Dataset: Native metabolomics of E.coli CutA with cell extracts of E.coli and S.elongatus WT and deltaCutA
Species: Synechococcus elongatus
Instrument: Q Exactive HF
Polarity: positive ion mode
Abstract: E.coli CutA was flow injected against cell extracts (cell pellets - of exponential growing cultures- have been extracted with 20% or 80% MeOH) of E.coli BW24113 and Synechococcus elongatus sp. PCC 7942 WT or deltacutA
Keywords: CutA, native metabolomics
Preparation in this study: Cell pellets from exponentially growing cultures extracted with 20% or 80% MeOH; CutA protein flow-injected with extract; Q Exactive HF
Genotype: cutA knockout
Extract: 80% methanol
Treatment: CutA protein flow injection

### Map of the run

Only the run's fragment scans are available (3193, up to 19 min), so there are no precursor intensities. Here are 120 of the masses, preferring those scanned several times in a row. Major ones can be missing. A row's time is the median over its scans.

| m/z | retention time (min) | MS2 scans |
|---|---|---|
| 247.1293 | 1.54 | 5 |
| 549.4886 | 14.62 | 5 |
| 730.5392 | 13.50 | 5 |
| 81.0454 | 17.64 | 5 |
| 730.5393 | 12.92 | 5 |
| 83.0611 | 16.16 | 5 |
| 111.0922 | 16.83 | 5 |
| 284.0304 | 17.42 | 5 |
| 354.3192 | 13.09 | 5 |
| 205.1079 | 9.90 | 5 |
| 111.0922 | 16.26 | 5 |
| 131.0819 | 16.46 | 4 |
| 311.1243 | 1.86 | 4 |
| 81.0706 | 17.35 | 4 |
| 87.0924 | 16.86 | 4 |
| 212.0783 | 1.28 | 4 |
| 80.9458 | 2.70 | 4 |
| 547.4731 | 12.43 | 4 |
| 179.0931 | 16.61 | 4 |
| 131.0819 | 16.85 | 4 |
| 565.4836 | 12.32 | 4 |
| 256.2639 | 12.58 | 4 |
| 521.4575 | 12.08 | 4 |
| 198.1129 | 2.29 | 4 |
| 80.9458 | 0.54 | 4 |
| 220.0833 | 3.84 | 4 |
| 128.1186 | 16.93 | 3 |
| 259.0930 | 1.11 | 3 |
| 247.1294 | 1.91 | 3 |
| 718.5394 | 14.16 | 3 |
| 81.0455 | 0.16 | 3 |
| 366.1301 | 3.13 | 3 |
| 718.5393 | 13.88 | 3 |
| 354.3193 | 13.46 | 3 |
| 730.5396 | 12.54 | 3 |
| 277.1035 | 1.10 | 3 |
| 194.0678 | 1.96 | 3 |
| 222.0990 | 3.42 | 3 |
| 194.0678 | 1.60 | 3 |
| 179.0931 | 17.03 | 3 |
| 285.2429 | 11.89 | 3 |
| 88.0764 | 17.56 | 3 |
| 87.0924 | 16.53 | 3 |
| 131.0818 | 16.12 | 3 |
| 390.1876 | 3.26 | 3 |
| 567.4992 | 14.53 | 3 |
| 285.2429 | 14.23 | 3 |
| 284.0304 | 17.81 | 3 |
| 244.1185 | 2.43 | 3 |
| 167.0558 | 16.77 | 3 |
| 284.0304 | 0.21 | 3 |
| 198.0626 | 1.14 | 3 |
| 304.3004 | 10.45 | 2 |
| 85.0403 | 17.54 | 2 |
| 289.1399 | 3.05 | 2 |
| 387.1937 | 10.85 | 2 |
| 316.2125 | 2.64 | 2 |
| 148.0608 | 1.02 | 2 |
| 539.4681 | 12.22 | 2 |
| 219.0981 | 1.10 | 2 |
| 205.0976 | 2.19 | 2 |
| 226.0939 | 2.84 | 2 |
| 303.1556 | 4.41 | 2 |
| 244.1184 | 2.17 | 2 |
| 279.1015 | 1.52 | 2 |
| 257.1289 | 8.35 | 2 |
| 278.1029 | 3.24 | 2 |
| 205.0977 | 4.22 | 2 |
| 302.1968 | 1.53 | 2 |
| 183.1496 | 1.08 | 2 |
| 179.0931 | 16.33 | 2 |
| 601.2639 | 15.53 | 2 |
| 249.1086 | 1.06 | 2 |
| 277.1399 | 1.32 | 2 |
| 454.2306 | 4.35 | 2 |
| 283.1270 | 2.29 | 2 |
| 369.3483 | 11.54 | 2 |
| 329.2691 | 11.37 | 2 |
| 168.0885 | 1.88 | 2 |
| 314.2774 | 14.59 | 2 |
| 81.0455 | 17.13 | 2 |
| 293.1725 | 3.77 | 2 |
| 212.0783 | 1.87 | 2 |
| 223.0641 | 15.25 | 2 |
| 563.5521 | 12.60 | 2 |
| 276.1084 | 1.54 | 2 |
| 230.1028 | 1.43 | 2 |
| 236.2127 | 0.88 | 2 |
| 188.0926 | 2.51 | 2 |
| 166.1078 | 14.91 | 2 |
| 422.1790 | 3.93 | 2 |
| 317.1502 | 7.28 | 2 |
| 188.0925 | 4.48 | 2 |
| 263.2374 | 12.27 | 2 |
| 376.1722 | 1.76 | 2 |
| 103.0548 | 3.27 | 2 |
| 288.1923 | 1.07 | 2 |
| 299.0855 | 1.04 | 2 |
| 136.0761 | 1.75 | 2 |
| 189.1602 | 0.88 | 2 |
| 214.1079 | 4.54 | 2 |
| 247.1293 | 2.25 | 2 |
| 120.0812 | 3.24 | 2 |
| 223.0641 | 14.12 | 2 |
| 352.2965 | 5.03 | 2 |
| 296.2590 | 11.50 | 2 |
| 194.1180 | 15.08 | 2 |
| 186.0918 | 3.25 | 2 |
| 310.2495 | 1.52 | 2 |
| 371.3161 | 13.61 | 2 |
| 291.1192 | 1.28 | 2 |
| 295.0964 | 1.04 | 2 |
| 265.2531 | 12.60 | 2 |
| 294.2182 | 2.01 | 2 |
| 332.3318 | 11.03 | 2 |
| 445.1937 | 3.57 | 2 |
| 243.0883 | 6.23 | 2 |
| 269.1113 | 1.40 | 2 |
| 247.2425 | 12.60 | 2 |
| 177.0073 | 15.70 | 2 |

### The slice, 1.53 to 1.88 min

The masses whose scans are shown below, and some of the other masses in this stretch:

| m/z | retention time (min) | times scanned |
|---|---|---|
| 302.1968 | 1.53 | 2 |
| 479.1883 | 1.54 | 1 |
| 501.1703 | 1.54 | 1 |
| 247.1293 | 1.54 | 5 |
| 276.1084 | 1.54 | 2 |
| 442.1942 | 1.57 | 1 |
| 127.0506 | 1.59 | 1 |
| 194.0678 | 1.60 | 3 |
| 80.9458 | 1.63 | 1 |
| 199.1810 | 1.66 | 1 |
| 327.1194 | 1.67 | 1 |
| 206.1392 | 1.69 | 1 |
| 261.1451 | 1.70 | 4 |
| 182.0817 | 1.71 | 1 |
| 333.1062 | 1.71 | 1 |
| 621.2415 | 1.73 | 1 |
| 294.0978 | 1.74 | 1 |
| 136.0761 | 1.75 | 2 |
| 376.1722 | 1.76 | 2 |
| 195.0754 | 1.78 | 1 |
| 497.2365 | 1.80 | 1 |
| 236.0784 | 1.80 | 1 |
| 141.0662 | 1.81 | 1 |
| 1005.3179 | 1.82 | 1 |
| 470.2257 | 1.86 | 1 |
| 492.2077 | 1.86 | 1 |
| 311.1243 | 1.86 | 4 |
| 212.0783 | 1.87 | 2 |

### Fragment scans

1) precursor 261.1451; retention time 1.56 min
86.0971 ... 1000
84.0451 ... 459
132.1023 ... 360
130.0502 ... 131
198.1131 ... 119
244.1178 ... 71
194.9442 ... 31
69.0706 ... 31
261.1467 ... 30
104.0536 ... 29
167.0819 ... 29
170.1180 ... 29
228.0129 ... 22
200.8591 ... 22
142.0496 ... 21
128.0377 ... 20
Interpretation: C11H20N2O5, seen as [M+H]+. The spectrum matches gamma-Glutamylleucine, OC(=O)C(CC(C)C)NC(=O)CCC(N)C(=O)O (MSI level 2). A positional isomer or stereoisomer could give the same spectrum. Compound class: Carboxylic acids and derivatives.
Assigned peaks:
  m/z 261.1467 C11H21N2O5+ precursor
  m/z 198.1131 C10H16NO3+ loss of CH5NO2
  m/z 170.1180 C9H16NO2+ loss of C2H5NO3
  m/z 142.0496 C6H8NO3+
  m/z 132.1023 C6H14NO2+
  m/z 130.0502 C5H8NO3+
  m/z 86.0971 C5H12N+
  m/z 84.0451 C4H6NO+

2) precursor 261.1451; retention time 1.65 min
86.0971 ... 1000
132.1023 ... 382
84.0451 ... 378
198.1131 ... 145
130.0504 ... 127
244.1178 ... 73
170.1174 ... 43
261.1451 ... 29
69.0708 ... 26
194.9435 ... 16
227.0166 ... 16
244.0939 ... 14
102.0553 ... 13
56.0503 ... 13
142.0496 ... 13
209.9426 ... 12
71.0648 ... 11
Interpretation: [M+H]+, C11H20N2O5, CC(C)CC(NC(=O)CCC(N)C(=O)O)C(=O)O, gamma-Glutamylleucine [level 2] A positional isomer or stereoisomer could give the same spectrum. (Carboxylic acids and derivatives).
Assigned peaks:
  m/z 261.1451 C11H21N2O5+ precursor
  m/z 198.1131 C10H16NO3+ loss of CH5NO2
  m/z 170.1174 C9H16NO2+ loss of C2H5NO3
  m/z 142.0496 C6H8NO3+
  m/z 132.1023 C6H14NO2+
  m/z 130.0504 C5H8NO3+
  m/z 102.0553 C4H8NO2+
  m/z 86.0971 C5H12N+
  m/z 84.0451 C4H6NO+
  m/z 56.0503 C3H6N+

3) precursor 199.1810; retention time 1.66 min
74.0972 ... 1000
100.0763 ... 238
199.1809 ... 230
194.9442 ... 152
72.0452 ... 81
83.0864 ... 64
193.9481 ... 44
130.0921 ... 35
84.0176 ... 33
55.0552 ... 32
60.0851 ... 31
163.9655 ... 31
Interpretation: Likely formula C11H22N2O ([M+H]+, ion C11H23N2O+). Estimated probability 0.94. Class: Organic carbonic acids and derivatives.
Assigned peaks:
  m/z 199.1809 C11H23N2O+ precursor
  m/z 100.0763 C5H10NO+ loss of C6H13N
  m/z 83.0864 C6H11+
  m/z 74.0972 C4H12N+
  m/z 72.0452 C3H6NO+
Chance of each structure for C11H22N2O [M+H]+:
  3-cyclohexyl-1,1-diethylurea, CCN(CC)C(=O)NC1CCCCC1 (0.20)
  other (0.80)

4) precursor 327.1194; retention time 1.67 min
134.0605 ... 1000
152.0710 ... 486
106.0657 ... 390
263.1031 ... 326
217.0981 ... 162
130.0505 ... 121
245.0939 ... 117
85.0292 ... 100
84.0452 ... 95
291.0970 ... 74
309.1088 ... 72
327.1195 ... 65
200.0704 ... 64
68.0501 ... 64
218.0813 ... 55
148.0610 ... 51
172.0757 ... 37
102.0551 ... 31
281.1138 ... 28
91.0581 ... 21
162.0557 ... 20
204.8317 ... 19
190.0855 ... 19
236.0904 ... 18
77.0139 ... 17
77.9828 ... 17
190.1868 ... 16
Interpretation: Likely formula C14H18N2O7 ([M+H]+, ion C14H19N2O7+). Estimated probability 0.96. Class: Carboxylic acids and derivatives.
Assigned peaks:
  m/z 327.1195 C14H19N2O7+ precursor
  m/z 309.1088 C14H17N2O6+ loss of H2O
  m/z 263.1031 C13H15N2O4+ loss of CH2O2 + H2O
  m/z 245.0939 C13H13N2O3+
  m/z 218.0813 C12H12NO3+
  m/z 217.0981 C12H13N2O2+
  m/z 152.0710 C8H10NO2+
  m/z 148.0610 C5H10NO4+
  m/z 134.0605 C8H8NO+
  m/z 130.0505 C5H8NO3+
  m/z 106.0657 C7H8N+
  m/z 85.0292 C4H5O2+
  m/z 84.0452 C4H6NO+
  m/z 68.0501 C4H6N+

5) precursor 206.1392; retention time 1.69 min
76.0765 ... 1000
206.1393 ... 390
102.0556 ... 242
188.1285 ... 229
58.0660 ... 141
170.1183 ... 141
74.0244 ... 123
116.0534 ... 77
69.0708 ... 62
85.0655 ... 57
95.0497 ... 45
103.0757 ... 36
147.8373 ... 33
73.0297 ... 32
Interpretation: Level 2: Dexpanthenol | C9H19NO4 | [M+H]+ | CC(C)(CO)C(O)C(=O)NCCCO. Compound class: Fatty Acyls.
Assigned peaks:
  m/z 206.1393 C9H20NO4+ precursor
  m/z 188.1285 C9H18NO3+ loss of H2O
  m/z 170.1183 C9H16NO2+ loss of 2 H2O
  m/z 103.0757 C5H11O2+ (*C(O)C(C)(C)CO)
  m/z 102.0556 C4H8NO2+ (*C(=O)NCCCO)
  m/z 95.0497 C6H7O+
  m/z 85.0655 C5H9O+
  m/z 76.0765 C3H10NO+
  m/z 74.0244 C2H4NO2+
  m/z 69.0708 C5H9+
  m/z 58.0660 C3H8N+

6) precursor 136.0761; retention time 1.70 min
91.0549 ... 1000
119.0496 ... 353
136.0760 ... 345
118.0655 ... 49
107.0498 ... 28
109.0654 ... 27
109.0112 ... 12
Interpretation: The ion is C8H10NO+. Possibly formed in the source. Estimated probability 1.00.
Assigned peaks:
  m/z 136.0760 C8H10NO+ precursor
  m/z 119.0496 C8H7O+ loss of NH3
  m/z 118.0655 C8H8N+ loss of H2O
  m/z 91.0549 C7H7+ loss of CH3NO

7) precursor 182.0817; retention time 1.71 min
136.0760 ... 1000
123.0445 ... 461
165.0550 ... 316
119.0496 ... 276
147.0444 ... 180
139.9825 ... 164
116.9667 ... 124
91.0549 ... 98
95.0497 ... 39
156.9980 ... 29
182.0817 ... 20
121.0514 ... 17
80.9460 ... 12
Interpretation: Tyrosine, C9H11NO3, [M+H]+, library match (level 2). SMILES NC(Cc1ccc(O)cc1)C(=O)O. Compound class: Carboxylic acids and derivatives.
Assigned peaks:
  m/z 182.0817 C9H12NO3+ precursor
  m/z 165.0550 C9H9O3+ loss of NH3
  m/z 147.0444 C9H7O2+ loss of H2O + NH3
  m/z 136.0760 C8H10NO+ loss of CH2O2
  m/z 123.0445 C7H7O2+ loss of C2H5NO
  m/z 119.0496 C8H7O+ loss of CH5NO2
  m/z 95.0497 C6H7O+ loss of C3H5NO2
  m/z 91.0549 C7H7+ loss of C2H5NO3

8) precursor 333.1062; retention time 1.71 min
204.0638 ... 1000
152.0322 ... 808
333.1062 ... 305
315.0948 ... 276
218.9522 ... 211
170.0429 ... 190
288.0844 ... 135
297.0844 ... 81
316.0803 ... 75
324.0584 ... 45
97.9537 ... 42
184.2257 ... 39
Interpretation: Tentatively Glutamyltyrosine, NC(CCC(=O)NC(Cc1ccc(O)cc1)C(=O)O)C(=O)O or a related isomer (C14H18N2O6, [M+Na]+). Estimated probability 0.65. Class: Carboxylic acids and derivatives.
Assigned peaks:
  m/z 333.1062 C14H18N2NaO6+ precursor
  m/z 316.0803 C14H15NNaO6+ loss of NH3
  m/z 204.0638 C9H11NNaO3+
  m/z 170.0429 C5H9NNaO4+
  m/z 152.0322 C5H7NNaO3+
Chance of each structure for C14H18N2O6 [M+Na]+:
  Glutamyltyrosine, NC(CCC(=O)NC(Cc1ccc(O)cc1)C(=O)O)C(=O)O (0.13)
  NC(CCC(=O)OC(=O)C(N)Cc1ccc(O)cc1)C(=O)O (0.06)
  other (0.81)

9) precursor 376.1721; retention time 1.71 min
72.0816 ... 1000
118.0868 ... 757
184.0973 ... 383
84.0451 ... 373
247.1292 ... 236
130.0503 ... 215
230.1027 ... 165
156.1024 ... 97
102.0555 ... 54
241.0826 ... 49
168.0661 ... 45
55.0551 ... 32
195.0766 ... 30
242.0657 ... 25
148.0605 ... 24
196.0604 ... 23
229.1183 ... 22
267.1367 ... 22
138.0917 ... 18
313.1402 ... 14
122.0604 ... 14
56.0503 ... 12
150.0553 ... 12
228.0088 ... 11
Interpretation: Likely formula C15H25N3O8 ([M+H]+, ion C15H26N3O8+). Estimated probability 0.99. Class: Carboxylic acids and derivatives.
Assigned peaks:
  m/z 247.1292 C10H19N2O5+
  m/z 241.0826 C10H13N2O5+
  m/z 230.1027 C10H16NO5+
  m/z 184.0973 C9H14NO3+
  m/z 168.0661 C8H10NO3+
  m/z 156.1024 C8H14NO2+
  m/z 130.0503 C5H8NO3+
  m/z 118.0868 C5H12NO2+
  m/z 102.0555 C4H8NO2+
  m/z 84.0451 C4H6NO+
  m/z 72.0816 C4H10N+
Chance of each structure for C15H25N3O8 [M+H]+:
  CC(C)C(NC(=O)CCC(NC(=O)CCC(N)C(=O)O)C(=O)O)C(=O)O (in silico) (0.19)
  other (0.81)

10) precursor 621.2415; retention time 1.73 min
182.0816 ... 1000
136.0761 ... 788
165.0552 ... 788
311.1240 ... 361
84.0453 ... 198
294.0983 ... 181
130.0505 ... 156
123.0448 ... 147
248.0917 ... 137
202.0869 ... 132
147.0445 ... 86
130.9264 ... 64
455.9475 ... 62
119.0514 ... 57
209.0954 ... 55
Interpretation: Comes out with scan 8, and together they fit one molecule, C14H18N2O6, as [M+Na]+ there and [2M+H]+ here. That would make the ion C28H37N4O12+.
Assigned peaks:
  m/z 294.0983 C14H16NO6+
  m/z 248.0917 C11H12N4O3+•
  m/z 202.0869 C12H12NO2+
  m/z 182.0816 C9H12NO3+
  m/z 165.0552 C9H9O3+
  m/z 147.0445 C9H7O2+
  m/z 136.0761 C8H10NO+
  m/z 130.0505 C5H8NO3+
  m/z 123.0448 C7H7O2+
  m/z 84.0453 C4H6NO+

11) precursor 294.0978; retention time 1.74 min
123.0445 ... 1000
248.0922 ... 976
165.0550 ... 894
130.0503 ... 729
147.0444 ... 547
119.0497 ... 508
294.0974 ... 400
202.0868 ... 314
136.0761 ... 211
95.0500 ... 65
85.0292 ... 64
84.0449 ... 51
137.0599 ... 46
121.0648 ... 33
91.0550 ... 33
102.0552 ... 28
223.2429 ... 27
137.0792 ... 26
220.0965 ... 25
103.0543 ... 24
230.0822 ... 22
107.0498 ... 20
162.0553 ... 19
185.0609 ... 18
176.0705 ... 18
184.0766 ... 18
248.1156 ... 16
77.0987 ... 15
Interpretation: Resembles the [M+H]+ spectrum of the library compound (O=C(O)C1CCCN1C(Cc1ccc(O)cc1)C(=O)O, m/z 280.1179); the precursor differs by +O -H2. Likely C14H15NO6, observed as [M+H]+. Likely change: CH2 oxidized to a carbonyl. The link is tentative.
Assigned peaks:
  m/z 294.0974 C14H16NO6+ precursor
  m/z 248.0922 C13H14NO4+ loss of CH2O2
  m/z 202.0868 C12H12NO2+ loss of C2H4O4
  m/z 165.0550 C9H9O3+
  m/z 147.0444 C9H7O2+
  m/z 130.0503 C5H8NO3+
  m/z 123.0445 C7H7O2+
  m/z 119.0497 C8H7O+
  m/z 84.0449 C4H6NO+

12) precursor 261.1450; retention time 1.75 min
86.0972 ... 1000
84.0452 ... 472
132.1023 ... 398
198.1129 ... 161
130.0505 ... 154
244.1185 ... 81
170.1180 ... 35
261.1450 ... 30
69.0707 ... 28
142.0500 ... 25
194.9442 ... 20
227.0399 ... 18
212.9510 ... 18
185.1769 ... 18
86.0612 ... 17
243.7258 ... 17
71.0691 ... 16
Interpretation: Putatively gamma-Glutamylleucine (C11H20N2O5, [M+H]+): CC(C)CC(NC(=O)CCC(N)C(=O)O)C(=O)O Stereochemistry is not determined. (Carboxylic acids and derivatives).
Assigned peaks:
  m/z 261.1450 C11H21N2O5+ precursor
  m/z 244.1185 C11H18NO5+ loss of NH3
  m/z 198.1129 C10H16NO3+ loss of CH5NO2
  m/z 170.1180 C9H16NO2+ loss of C2H5NO3
  m/z 142.0500 C6H8NO3+
  m/z 132.1023 C6H14NO2+
  m/z 130.0505 C5H8NO3+
  m/z 86.0972 C5H12N+
  m/z 86.0612 C4H8NO+
  m/z 84.0452 C4H6NO+

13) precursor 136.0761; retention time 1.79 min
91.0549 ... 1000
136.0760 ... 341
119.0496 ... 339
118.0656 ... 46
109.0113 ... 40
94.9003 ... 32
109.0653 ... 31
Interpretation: The ion is C8H10NO+. Estimated probability 1.00.
Assigned peaks:
  m/z 136.0760 C8H10NO+ precursor
  m/z 119.0496 C8H7O+ loss of NH3
  m/z 118.0656 C8H8N+ loss of H2O
  m/z 91.0549 C7H7+ loss of CH3NO

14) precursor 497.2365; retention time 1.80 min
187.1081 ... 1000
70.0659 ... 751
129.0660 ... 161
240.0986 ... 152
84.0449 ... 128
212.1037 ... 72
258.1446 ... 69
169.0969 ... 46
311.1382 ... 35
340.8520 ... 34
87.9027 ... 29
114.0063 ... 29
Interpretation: Likely formula C21H32N6O8 ([M+H]+, ion C21H33N6O8+). Estimated probability 0.98. Class: Polypeptides.
Assigned peaks:
  m/z 240.0986 C10H14N3O4+
  m/z 212.1037 C9H14N3O3+
  m/z 187.1081 C8H15N2O3+
  m/z 129.0660 C5H9N2O2+
  m/z 84.0449 C4H6NO+
  m/z 70.0659 C4H8N+
Chance of each structure for C21H32N6O8 [M+H]+:
  CC(NC(=O)C1CCCN1C(=O)C(C)NC(=O)C(CCC(N)=O)NC(=O)C1CCC(=O)N1)C(=O)O (in silico) (0.22)
  other (0.78)

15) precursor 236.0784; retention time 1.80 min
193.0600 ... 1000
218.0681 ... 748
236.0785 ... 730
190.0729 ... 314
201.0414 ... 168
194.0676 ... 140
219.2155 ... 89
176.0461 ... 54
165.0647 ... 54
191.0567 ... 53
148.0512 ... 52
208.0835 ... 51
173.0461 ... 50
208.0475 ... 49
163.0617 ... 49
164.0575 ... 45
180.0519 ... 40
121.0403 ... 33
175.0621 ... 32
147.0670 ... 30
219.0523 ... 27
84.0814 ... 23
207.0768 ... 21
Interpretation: Likely formula C9H9N5O3 ([M+H]+, ion C9H10N5O3+). Estimated probability 0.95. Class: Pteridines and derivatives.
Assigned peaks:
  m/z 236.0785 C9H10N5O3+ precursor
  m/z 218.0681 C9H8N5O2+ loss of H2O
  m/z 208.0835 C8H10N5O2+ loss of CO
  m/z 208.0475 C7H6N5O3+ loss of C2H4
  m/z 201.0414 C9H5N4O2+ loss of H2O + NH3
  m/z 194.0676 C7H8N5O2+ loss of C2H2O
  m/z 193.0600 C7H7N5O2+•
  m/z 191.0567 C8H7N4O2+ loss of CH3NO
  m/z 190.0729 C8H8N5O+ loss of CH2O2
  m/z 176.0461 C8H6N3O2+ loss of CH4N2O
  m/z 173.0461 C8H5N4O+ loss of CH5NO2
  m/z 164.0575 C6H6N5O+ loss of C3H4O2
  m/z 163.0617 C7H7N4O+ loss of C2H3NO2
  m/z 148.0512 C7H6N3O+ loss of C2H4N2O2
Chance of each structure for C9H9N5O3 [M+H]+:
  2-amino-6-(1-hydroxy-2-oxopropyl)-3H-pteridin-4-one, CC(=O)C(O)c1cnc2nc(N)[nH]c(=O)c2n1 (0.25)
  CC(O)=Cc1nc2c(=O)[nH]c(N)nc2[nH]c1=O (0.07)
  other (0.68)

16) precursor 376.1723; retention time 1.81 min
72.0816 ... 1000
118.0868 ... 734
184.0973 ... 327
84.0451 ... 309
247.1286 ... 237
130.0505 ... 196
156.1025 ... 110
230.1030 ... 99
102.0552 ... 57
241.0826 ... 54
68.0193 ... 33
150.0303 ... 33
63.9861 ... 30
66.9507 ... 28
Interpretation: Likely formula C15H25N3O8 ([M+H]+, ion C15H26N3O8+). Estimated probability 0.99. Class: Carboxylic acids and derivatives.
Assigned peaks:
  m/z 241.0826 C10H13N2O5+
  m/z 230.1030 C10H16NO5+
  m/z 184.0973 C9H14NO3+
  m/z 156.1025 C8H14NO2+
  m/z 130.0505 C5H8NO3+
  m/z 118.0868 C5H12NO2+
  m/z 102.0552 C4H8NO2+
  m/z 84.0451 C4H6NO+
  m/z 72.0816 C4H10N+
Chance of each structure for C15H25N3O8 [M+H]+:
  CC(C)C(NC(=O)CCC(NC(=O)CCC(N)C(=O)O)C(=O)O)C(=O)O (in silico) (0.19)
  other (0.81)

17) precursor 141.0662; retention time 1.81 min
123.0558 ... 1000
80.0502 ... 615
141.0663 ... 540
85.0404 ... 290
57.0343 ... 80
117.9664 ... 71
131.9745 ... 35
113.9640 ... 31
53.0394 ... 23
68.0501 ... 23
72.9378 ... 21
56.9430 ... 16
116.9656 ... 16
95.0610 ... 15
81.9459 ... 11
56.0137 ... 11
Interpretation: Likely formula C6H8N2O2 ([M+H]+, ion C6H9N2O2+). Estimated probability 0.78.
Assigned peaks:
  m/z 141.0663 C6H9N2O2+ precursor
  m/z 123.0558 C6H7N2O+ loss of H2O
  m/z 85.0404 C3H5N2O+ loss of C3H4O
  m/z 80.0502 C5H6N+ loss of CH3NO2
  m/z 57.0343 C3H5O+ loss of C3H4N2O
Chance of each structure for C6H8N2O2 [M+H]+:
  4-propanoyl-1,3-dihydroimidazol-2-one, CCC(=O)c1c[nH]c(=O)[nH]1 (0.07)
  4-propanoyl-1,2-dihydropyrazol-3-one, CCC(=O)c1c[nH][nH]c1=O (0.03)
  other (0.90)

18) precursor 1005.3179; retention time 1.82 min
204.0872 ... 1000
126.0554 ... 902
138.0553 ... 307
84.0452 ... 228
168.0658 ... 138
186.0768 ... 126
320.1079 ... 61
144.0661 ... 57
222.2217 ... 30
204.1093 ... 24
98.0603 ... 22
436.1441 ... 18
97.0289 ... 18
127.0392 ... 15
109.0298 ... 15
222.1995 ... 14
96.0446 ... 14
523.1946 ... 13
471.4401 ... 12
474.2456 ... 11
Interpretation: By mass alone: 144.0661 C6H10NO3+, 138.0553 C7H8NO2+, 126.0554 C6H8NO2+, 84.0452 C4H6NO+. Possible markers: 84.0452 (glutamate or glutamine fragment). No formula scored well. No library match.

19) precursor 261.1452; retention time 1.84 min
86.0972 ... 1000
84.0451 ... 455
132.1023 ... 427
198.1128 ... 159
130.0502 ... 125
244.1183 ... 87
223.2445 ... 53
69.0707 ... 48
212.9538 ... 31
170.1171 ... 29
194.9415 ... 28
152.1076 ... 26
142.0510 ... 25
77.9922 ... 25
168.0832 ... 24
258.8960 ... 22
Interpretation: C11H20N2O5, seen as [M+H]+. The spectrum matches gamma-Glutamylleucine, CC(C)CC(NC(=O)CCC(N)C(=O)O)C(=O)O (MSI level 2). Stereochemistry is not determined. Belongs to Organic acids and derivatives > Carboxylic acids and derivatives.
Assigned peaks:
  m/z 244.1183 C11H18NO5+ loss of NH3
  m/z 198.1128 C10H16NO3+ loss of CH5NO2
  m/z 152.1076 C9H14NO+
  m/z 142.0510 C6H8NO3+
  m/z 132.1023 C6H14NO2+
  m/z 130.0502 C5H8NO3+
  m/z 86.0972 C5H12N+
  m/z 84.0451 C4H6NO+

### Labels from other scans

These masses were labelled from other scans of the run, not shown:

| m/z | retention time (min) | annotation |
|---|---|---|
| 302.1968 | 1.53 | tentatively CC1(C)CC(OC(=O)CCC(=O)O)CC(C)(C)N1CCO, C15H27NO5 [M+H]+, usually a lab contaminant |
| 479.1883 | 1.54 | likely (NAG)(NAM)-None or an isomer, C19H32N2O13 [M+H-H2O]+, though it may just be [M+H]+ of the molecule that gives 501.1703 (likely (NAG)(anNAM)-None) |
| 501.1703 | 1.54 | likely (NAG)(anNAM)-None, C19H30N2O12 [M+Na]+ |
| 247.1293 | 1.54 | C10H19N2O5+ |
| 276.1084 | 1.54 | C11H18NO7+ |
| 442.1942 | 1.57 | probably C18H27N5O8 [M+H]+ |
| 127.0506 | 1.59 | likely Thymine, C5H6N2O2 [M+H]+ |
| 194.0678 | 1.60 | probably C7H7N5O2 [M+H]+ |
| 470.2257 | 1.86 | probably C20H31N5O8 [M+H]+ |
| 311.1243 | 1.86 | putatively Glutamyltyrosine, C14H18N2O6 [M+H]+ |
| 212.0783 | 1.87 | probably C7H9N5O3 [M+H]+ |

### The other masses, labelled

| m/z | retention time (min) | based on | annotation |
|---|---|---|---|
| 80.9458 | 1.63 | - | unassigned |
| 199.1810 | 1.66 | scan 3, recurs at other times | probably C11H22N2O [M+H]+ (perhaps background, or a peak's tail) |
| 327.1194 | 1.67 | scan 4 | probably C14H18N2O7 [M+H]+ |
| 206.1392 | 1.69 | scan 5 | putatively Dexpanthenol, C9H19NO4 [M+H]+ |
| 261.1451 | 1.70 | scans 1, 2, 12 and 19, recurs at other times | putatively gamma-Glutamylleucine or an isomer, C11H20N2O5 [M+H]+ (perhaps background, or a peak's tail) |
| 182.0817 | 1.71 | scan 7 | putatively Tyrosine, C9H11NO3 [M+H]+ |
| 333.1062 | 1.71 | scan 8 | tentatively Glutamyltyrosine or an isomer, C14H18N2O6 [M+Na]+ |
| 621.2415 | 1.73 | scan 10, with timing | probably [2M+H]+ of the molecule that gives 333.1062 (tentatively Glutamyltyrosine or an isomer) |
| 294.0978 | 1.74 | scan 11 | probably C14H15NO6 [M+H]+ |
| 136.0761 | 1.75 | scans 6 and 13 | C8H10NO+ |
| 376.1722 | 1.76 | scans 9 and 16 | probably C15H25N3O8 [M+H]+ |
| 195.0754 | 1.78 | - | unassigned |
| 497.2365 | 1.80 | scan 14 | probably C21H32N6O8 [M+H]+ |
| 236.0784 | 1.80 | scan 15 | probably C9H9N5O3 [M+H]+ |
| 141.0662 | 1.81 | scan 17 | probably C6H8N2O2 [M+H]+ |
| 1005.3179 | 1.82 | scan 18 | unassigned |
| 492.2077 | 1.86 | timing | probably [M+Na]+ of the molecule that gives 470.2257 (C20H31N5O8) |

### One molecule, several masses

- At 1.71 min, 2 masses probably come from one molecule, tentatively Glutamyltyrosine or an isomer (C14H18N2O6): 333.1062 [M+Na]+ and 621.2415 [2M+H]+.
- At 1.86 min, 2 masses probably come from one molecule, C20H31N5O8: 470.2257 [M+H]+ and 492.2077 [M+Na]+.